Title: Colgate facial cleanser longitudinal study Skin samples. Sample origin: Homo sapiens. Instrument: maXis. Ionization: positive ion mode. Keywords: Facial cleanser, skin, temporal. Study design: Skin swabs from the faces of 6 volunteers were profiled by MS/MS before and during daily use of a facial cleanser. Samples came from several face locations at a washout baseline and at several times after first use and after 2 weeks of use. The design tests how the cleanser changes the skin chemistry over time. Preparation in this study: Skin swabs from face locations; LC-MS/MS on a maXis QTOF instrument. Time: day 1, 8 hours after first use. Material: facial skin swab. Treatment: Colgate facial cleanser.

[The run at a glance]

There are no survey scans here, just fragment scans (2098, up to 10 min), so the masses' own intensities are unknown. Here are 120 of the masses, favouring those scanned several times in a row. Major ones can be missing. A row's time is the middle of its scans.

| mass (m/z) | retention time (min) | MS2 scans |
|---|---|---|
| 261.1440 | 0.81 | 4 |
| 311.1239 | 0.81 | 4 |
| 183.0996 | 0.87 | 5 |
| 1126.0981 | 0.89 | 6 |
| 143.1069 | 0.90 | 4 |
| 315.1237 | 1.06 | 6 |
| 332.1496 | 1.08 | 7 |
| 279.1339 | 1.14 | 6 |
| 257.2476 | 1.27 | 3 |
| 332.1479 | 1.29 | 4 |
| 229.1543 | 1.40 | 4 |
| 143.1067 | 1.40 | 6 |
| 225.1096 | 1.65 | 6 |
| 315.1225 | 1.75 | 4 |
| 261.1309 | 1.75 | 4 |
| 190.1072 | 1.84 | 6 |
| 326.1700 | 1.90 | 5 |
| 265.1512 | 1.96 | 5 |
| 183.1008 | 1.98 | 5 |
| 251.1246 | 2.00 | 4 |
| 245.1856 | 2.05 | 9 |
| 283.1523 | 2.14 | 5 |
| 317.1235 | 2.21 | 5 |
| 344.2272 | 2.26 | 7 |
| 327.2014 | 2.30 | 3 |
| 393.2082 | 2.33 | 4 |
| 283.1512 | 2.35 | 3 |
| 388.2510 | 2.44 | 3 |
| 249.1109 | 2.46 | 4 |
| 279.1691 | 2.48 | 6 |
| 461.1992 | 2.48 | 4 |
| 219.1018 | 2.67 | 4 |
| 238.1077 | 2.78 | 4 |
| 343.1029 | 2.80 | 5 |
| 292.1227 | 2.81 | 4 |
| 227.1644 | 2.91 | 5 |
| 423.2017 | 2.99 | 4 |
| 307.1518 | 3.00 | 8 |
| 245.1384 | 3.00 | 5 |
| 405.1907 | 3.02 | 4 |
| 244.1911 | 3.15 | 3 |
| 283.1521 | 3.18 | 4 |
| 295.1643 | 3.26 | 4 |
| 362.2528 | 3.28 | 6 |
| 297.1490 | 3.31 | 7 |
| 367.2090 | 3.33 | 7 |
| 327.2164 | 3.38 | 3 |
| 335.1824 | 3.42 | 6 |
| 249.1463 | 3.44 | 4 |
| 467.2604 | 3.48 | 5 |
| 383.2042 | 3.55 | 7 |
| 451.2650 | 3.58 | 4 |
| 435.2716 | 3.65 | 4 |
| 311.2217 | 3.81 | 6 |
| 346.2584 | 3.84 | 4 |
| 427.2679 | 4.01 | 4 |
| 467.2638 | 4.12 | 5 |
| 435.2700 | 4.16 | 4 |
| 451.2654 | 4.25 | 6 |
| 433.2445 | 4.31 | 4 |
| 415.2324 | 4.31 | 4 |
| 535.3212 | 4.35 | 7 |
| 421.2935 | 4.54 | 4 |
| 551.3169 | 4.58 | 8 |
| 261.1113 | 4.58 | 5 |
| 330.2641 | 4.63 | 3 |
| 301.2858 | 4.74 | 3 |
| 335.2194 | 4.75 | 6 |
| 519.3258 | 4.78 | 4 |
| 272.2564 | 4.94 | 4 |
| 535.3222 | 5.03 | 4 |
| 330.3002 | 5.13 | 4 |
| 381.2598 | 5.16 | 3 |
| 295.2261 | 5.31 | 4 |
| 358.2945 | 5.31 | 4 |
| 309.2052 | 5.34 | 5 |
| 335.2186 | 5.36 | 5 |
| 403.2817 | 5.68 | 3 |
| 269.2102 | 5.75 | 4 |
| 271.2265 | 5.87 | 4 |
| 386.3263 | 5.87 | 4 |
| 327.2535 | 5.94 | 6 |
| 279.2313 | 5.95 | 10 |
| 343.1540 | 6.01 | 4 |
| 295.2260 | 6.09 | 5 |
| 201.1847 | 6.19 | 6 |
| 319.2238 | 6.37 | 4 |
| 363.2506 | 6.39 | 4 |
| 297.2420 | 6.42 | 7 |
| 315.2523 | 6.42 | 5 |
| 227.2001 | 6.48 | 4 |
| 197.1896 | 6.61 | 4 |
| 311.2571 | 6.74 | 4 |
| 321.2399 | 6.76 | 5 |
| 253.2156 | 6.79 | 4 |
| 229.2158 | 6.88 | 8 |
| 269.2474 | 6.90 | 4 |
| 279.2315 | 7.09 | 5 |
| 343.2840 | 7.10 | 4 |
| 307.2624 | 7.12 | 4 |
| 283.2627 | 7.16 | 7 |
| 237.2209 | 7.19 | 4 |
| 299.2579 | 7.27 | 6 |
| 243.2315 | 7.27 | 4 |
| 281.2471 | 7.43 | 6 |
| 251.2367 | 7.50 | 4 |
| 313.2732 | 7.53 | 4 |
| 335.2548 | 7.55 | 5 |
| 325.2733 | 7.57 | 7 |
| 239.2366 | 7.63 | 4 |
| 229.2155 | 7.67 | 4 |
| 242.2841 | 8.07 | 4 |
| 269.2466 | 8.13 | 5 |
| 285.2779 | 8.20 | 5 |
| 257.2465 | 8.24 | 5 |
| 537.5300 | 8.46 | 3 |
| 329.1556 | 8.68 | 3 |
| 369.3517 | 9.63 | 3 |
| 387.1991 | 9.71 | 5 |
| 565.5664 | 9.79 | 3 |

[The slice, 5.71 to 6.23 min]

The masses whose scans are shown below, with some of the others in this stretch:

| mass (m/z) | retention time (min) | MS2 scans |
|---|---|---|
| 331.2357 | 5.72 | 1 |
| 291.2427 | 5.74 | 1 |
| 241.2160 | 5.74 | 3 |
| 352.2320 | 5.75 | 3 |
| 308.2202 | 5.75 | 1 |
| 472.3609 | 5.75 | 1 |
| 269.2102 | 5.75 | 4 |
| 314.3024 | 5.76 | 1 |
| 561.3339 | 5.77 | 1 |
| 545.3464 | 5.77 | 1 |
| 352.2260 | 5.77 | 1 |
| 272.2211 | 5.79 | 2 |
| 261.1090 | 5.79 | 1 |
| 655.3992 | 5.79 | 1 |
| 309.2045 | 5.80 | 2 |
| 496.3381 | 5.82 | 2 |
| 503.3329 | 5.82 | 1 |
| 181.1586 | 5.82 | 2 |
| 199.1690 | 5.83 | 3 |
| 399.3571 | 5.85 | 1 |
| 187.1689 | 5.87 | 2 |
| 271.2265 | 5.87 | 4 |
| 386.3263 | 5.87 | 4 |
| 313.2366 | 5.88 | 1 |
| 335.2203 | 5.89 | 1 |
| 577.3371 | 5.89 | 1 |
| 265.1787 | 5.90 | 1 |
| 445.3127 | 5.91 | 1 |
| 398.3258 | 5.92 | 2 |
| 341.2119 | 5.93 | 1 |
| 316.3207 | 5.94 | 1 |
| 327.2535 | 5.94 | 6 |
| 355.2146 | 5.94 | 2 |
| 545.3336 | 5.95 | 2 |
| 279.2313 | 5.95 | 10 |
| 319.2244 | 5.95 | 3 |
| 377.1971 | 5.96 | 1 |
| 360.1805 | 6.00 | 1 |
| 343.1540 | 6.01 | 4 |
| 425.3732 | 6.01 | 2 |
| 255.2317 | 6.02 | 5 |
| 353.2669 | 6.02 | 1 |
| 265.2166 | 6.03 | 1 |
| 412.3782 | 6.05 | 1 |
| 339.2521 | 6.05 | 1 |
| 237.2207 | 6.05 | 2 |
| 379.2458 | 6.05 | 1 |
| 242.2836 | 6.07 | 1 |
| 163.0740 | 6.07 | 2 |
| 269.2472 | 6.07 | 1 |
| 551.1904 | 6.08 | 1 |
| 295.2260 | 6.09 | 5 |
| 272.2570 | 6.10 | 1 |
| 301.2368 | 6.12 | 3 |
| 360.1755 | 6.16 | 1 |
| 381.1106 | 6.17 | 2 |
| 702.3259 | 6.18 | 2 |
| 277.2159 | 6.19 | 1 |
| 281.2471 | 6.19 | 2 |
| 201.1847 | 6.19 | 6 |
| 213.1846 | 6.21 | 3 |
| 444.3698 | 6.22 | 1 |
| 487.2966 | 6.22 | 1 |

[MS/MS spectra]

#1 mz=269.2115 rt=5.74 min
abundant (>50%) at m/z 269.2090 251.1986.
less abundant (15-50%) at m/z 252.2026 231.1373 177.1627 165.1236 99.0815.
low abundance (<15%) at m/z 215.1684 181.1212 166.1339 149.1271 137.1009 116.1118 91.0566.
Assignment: Tentative composition C16H29O3+.

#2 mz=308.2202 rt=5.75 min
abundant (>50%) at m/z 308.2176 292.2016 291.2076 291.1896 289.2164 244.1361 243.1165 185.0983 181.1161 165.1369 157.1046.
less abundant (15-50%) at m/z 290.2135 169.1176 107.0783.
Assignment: Tentative composition C18H30NO3+. A better scan would help confirm this.

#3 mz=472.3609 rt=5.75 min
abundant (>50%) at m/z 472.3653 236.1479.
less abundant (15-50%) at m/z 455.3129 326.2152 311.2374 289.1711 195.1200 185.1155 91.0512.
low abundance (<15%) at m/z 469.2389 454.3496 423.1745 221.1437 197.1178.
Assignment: Tentative composition C26H50NO6+. A better scan would help confirm this.

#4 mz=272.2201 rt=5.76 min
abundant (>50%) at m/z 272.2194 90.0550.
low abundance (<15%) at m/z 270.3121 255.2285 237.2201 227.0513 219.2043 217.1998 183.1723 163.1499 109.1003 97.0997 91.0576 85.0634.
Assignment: Small ions: 90.0550 C3H8NO2+. Candidate ion formulas, none certain: C15H30NO3+ 0.11. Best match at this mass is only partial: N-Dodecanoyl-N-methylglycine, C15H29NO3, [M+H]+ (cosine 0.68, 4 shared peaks).

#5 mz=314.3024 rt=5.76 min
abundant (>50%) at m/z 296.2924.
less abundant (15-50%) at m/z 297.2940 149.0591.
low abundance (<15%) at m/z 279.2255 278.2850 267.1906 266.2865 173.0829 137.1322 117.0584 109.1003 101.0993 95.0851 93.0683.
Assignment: Tentative composition C19H40NO2+.

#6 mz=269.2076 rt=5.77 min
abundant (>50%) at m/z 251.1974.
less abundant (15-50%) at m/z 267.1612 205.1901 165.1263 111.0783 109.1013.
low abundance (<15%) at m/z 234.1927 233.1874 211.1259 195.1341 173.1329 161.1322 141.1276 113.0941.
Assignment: Neutral losses: H2O to 251.1974, 2 H2O to 233.1874.

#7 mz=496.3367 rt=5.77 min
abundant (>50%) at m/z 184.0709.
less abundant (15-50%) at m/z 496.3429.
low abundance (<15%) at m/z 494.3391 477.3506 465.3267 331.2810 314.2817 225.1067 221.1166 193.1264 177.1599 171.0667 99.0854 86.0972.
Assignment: Tentative composition C24H51NO7P+. A better scan would help confirm this.

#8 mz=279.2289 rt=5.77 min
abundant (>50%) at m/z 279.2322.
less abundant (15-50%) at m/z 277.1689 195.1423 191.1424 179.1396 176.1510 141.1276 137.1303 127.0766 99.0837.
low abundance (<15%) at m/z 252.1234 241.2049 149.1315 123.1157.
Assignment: Tentative composition C16H32NaO2+.

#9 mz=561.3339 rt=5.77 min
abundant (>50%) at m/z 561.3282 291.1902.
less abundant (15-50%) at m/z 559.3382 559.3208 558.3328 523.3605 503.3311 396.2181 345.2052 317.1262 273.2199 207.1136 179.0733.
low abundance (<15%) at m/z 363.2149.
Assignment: Tentative composition C25H53O11S+. A better scan would help confirm this. Some main peaks are unassigned, so the spectrum may be mixed.

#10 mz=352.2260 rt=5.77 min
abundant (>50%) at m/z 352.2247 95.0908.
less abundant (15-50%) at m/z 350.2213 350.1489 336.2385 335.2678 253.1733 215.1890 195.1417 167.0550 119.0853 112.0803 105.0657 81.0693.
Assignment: Tentative composition C23H30NO2+.

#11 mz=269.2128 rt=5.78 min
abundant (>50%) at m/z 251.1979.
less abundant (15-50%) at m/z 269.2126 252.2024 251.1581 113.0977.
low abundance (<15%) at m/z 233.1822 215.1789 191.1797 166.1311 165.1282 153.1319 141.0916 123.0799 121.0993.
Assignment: The ion is C16H29O3+. A better scan would help confirm this. Some main peaks are unassigned, so the spectrum may be mixed.

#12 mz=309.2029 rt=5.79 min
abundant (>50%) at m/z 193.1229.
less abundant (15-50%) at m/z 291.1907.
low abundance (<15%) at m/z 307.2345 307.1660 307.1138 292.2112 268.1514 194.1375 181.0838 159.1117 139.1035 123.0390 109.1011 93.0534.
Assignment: The ion is C18H29O4+. A better scan would help confirm this.
Annotated peaks: m/z 109.1011 C8H13+; m/z 193.1229 C12H17O2+

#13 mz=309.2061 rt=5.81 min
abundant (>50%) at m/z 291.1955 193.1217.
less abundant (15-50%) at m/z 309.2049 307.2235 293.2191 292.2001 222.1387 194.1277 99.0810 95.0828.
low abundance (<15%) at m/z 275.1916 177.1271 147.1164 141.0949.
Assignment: Tentatively the lipid FA 18:4;O2 (C18H28O4, [M+H]+).
Annotated peaks: m/z 99.0810 C6H11O+; m/z 147.1164 C11H15+; m/z 177.1271 C12H17O+; m/z 193.1217 C12H17O2+; m/z 291.1955 C18H27O3+ (loss of H2O); m/z 309.2049 precursor

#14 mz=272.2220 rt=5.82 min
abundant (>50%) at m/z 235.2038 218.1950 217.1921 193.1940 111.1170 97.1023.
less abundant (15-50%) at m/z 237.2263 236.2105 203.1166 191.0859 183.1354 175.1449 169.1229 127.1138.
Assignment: Tentative composition C15H30NO3+. Some main peaks are unassigned, so the spectrum may be mixed.

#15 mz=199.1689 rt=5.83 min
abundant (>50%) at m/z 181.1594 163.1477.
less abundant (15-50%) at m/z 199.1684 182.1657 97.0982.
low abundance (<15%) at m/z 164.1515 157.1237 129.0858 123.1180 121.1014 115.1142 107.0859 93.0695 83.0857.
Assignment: [M+H]+ of C12H22O2; probably gamma-Dodecalactone, CCCCCCCCC1CCC(=O)O1 or a near isomer. Class: Lactones.
Annotated peaks: m/z 83.0857 C6H11+; m/z 93.0695 C7H9+; m/z 107.0859 C8H11+; m/z 121.1014 C9H13+; m/z 123.1180 C9H15+ (loss of C3H8O2); m/z 157.1237 C9H17O2+ (loss of C3H6); m/z 163.1477 C12H19+ (loss of 2 H2O); m/z 181.1594 C12H21O+ (loss of H2O); m/z 199.1684 precursor

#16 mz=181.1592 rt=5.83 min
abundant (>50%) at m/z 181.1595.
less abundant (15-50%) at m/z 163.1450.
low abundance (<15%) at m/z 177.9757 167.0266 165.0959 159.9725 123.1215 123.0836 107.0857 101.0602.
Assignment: Appears at about the same time as scan 15, and the two masses fit one molecule, C12H22O2, as [M+H]+ there and [M+H-H2O]+ here. So this ion is probably C12H21O+.

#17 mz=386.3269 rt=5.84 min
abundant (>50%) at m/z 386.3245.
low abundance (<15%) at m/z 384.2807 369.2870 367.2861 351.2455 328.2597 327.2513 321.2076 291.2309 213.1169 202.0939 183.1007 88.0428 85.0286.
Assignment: Tentative composition C22H44NO4+. A better scan would help confirm this.

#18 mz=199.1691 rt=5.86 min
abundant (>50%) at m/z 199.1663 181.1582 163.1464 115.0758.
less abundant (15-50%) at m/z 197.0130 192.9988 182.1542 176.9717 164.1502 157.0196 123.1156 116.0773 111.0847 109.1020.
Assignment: Neutral losses: H2O to 181.1582. Small ions: 109.1020 C8H13+.

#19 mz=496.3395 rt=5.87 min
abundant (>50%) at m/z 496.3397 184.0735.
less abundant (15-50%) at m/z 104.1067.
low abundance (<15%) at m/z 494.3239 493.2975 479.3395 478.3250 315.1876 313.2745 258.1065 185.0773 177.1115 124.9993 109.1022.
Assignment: Fragments are those of a lysophosphatidylcholine. Mass fits LPC 16:0, C24H50NO7P, as [M+H]+. Branching and the place of the chain on the backbone are not determined.
Annotated peaks: m/z 104.1067 C5H14NO+; m/z 184.0735 C5H15NO4P+; m/z 496.3397 precursor

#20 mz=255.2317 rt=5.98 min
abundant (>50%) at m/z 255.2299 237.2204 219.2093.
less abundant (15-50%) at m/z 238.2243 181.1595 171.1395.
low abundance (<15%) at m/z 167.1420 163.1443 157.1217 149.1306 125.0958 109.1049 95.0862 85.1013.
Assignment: The ion is C16H31O2+.
Annotated peaks: m/z 85.1013 C6H13+; m/z 95.0862 C7H11+; m/z 125.0958 C8H13O+; m/z 157.1217 C9H17O2+ (loss of C7H14); m/z 167.1420 C11H19O+ (loss of C5H12O); m/z 171.1395 C10H19O2+ (loss of C6H12); m/z 181.1595 C12H21O+ (loss of C4H10O); m/z 219.2093 C16H27+ (loss of 2 H2O); m/z 237.2204 C16H29O+ (loss of H2O); m/z 255.2299 precursor

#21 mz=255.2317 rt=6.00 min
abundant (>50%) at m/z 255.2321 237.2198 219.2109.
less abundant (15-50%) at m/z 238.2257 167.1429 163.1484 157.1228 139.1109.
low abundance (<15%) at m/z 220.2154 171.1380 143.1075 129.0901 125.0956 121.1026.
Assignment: The ion is C16H31O2+.
Annotated peaks: m/z 121.1026 C9H13+; m/z 125.0956 C8H13O+; m/z 129.0901 C7H13O2+; m/z 139.1109 C9H15O+; m/z 143.1075 C8H15O2+; m/z 157.1228 C9H17O2+ (loss of C7H14); m/z 167.1429 C11H19O+ (loss of C5H12O); m/z 171.1380 C10H19O2+ (loss of C6H12); m/z 219.2109 C16H27+ (loss of 2 H2O); m/z 237.2198 C16H29O+ (loss of H2O); m/z 255.2321 precursor

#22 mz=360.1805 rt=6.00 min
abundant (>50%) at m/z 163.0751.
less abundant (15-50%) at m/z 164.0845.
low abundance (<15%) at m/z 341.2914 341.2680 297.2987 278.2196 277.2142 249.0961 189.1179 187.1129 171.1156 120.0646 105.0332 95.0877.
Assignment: The ion is C20H26NO5+.
Annotated peaks: m/z 105.0332 C7H5O+; m/z 120.0646 C4H10NO3+; m/z 163.0751 C10H11O2+; m/z 187.1129 C13H15O+

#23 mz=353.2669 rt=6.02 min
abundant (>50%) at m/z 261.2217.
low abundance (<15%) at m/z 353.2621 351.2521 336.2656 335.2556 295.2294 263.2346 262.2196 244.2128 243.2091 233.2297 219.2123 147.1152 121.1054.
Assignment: Ion C21H37O4+, likely [M+H]+ of C21H36O4; structure open.
Annotated peaks: m/z 219.2123 C16H27+; m/z 243.2091 C18H27+; m/z 261.2217 C18H29O+ (loss of C3H8O3); m/z 295.2294 C18H31O3+ (loss of C3H6O)

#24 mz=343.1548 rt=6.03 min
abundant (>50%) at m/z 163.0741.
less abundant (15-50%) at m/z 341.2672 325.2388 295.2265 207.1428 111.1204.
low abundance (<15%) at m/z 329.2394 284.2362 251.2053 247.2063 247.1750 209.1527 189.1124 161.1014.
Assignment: The ion is C20H23O5+. A better scan would help confirm this. Some main peaks are unassigned, so the spectrum may be mixed.

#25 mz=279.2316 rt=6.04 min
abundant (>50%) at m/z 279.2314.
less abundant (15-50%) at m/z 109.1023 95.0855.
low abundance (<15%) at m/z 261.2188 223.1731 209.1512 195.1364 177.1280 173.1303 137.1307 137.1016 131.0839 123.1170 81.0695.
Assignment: The ion is C18H31O2+. A better scan would help confirm this.

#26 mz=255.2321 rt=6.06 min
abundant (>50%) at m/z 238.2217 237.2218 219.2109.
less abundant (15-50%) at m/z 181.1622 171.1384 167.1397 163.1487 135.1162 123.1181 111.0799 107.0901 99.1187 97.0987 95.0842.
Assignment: The ion is C16H31O2+. Some main peaks are unassigned, so the spectrum may be mixed.

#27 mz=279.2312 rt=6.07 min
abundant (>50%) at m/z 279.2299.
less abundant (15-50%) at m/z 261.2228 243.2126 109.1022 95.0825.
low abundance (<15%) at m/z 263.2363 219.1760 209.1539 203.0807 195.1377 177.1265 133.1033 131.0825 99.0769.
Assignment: The ion is C18H31O2+.

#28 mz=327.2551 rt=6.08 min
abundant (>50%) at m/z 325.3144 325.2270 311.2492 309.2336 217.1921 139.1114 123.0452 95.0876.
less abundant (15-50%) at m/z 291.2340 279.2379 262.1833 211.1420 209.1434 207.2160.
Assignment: Neutral losses: 2 H2O to 291.2340. Small ions: 123.0452 C7H7O2+.

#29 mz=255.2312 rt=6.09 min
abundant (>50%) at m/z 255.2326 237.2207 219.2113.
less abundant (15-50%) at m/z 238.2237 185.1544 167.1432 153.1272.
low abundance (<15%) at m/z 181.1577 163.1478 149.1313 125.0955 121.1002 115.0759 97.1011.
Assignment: The ion is C16H31O2+.
Annotated peaks: m/z 97.1011 C7H13+; m/z 115.0759 C6H11O2+; m/z 121.1002 C9H13+; m/z 125.0955 C8H13O+; m/z 153.1272 C10H17O+; m/z 167.1432 C11H19O+ (loss of C5H12O); m/z 181.1577 C12H21O+ (loss of C4H10O); m/z 185.1544 C11H21O2+ (loss of C5H10); m/z 219.2113 C16H27+ (loss of 2 H2O); m/z 237.2207 C16H29O+ (loss of H2O); m/z 255.2326 precursor

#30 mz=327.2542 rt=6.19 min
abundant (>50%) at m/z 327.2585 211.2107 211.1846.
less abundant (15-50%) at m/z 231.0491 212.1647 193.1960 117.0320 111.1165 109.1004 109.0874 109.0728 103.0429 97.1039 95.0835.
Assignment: Small ions: 111.1165 C8H15+.

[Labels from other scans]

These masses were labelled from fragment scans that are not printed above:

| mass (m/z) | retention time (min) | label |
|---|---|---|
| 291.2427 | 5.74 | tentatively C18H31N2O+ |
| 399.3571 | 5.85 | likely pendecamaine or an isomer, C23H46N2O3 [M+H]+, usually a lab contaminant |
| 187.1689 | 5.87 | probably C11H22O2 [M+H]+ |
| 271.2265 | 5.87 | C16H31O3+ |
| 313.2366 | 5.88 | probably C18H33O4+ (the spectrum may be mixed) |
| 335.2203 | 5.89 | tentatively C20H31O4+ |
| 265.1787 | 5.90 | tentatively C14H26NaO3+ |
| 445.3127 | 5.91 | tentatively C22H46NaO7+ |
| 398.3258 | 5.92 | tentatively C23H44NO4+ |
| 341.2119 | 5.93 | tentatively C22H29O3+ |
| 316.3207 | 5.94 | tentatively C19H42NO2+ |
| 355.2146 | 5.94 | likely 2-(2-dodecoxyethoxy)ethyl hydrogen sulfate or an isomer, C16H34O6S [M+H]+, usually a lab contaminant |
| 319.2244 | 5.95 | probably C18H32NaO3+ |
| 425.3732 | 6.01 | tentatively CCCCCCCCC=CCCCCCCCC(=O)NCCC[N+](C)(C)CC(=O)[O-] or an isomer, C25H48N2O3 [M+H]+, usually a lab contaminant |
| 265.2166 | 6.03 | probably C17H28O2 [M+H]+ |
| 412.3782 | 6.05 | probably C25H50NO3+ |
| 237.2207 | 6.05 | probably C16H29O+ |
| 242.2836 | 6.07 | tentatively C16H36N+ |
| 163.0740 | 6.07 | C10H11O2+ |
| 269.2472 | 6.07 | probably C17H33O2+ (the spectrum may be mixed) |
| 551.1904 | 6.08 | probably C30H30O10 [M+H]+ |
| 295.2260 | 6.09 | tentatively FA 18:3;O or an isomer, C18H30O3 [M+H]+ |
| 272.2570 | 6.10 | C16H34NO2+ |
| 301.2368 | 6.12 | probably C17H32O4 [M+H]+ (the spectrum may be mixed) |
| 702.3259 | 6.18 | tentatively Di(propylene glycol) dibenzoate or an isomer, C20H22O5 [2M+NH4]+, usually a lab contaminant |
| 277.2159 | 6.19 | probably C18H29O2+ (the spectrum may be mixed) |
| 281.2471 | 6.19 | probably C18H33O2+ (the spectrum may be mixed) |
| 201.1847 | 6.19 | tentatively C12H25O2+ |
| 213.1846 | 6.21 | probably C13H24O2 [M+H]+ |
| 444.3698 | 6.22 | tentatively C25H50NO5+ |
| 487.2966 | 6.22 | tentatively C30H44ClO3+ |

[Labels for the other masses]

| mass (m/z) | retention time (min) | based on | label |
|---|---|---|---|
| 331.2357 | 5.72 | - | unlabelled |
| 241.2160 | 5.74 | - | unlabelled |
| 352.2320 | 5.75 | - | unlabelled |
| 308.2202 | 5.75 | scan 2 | tentatively C18H30NO3+ |
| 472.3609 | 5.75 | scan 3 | tentatively C26H50NO6+ |
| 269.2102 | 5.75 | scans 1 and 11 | tentatively C16H29O3+ |
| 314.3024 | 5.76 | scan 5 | tentatively C19H40NO2+ |
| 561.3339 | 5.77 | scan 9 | tentatively C25H53O11S+ (the spectrum may be mixed) |
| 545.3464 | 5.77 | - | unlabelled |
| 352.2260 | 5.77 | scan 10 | tentatively C23H30NO2+ |
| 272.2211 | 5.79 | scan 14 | tentatively C15H30NO3+ (the spectrum may be mixed) |
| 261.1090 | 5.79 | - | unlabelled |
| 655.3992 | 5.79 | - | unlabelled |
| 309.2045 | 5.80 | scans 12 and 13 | tentatively FA 18:4;O2, C18H28O4 [M+H]+ |
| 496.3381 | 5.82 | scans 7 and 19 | LPC 16:0, C24H50NO7P [M+H]+ |
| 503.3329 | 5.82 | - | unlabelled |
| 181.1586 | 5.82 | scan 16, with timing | probably [M+H-H2O]+ of the molecule that gives 199.1690 (likely gamma-Dodecalactone or an isomer) |
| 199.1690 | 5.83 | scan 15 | likely gamma-Dodecalactone or an isomer, C12H22O2 [M+H]+ |
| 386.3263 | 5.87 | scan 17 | tentatively C22H44NO4+ |
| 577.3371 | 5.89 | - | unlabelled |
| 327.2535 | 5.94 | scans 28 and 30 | unlabelled |
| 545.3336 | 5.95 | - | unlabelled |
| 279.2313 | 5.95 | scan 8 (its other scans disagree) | tentatively C16H32NaO2+ |
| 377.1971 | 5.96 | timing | probably [M+Na]+ of the molecule that gives 355.2146 (likely 2-(2-dodecoxyethoxy)ethyl hydrogen sulfate or an isomer), usually a lab contaminant |
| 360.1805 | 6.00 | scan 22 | C20H26NO5+ |
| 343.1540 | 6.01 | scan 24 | probably C20H23O5+ (the spectrum may be mixed) |
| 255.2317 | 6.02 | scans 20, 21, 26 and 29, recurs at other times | C16H31O2+ (perhaps background, or a peak's tail) |
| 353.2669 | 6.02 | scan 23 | probably C21H36O4 [M+H]+ |
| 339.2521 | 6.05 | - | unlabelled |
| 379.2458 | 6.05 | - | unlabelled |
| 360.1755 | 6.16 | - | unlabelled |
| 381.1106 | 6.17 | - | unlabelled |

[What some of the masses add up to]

- At 5.83 min, 2 masses probably come from one molecule, likely gamma-Dodecalactone or an isomer (C12H22O2): 199.1690 [M+H]+ and 181.1586 [M+H-H2O]+.
- At 5.94 min, 2 masses probably come from one molecule, likely 2-(2-dodecoxyethoxy)ethyl hydrogen sulfate or an isomer (C16H34O6S), usually a lab contaminant: 355.2146 [M+H]+ and 377.1971 [M+Na]+.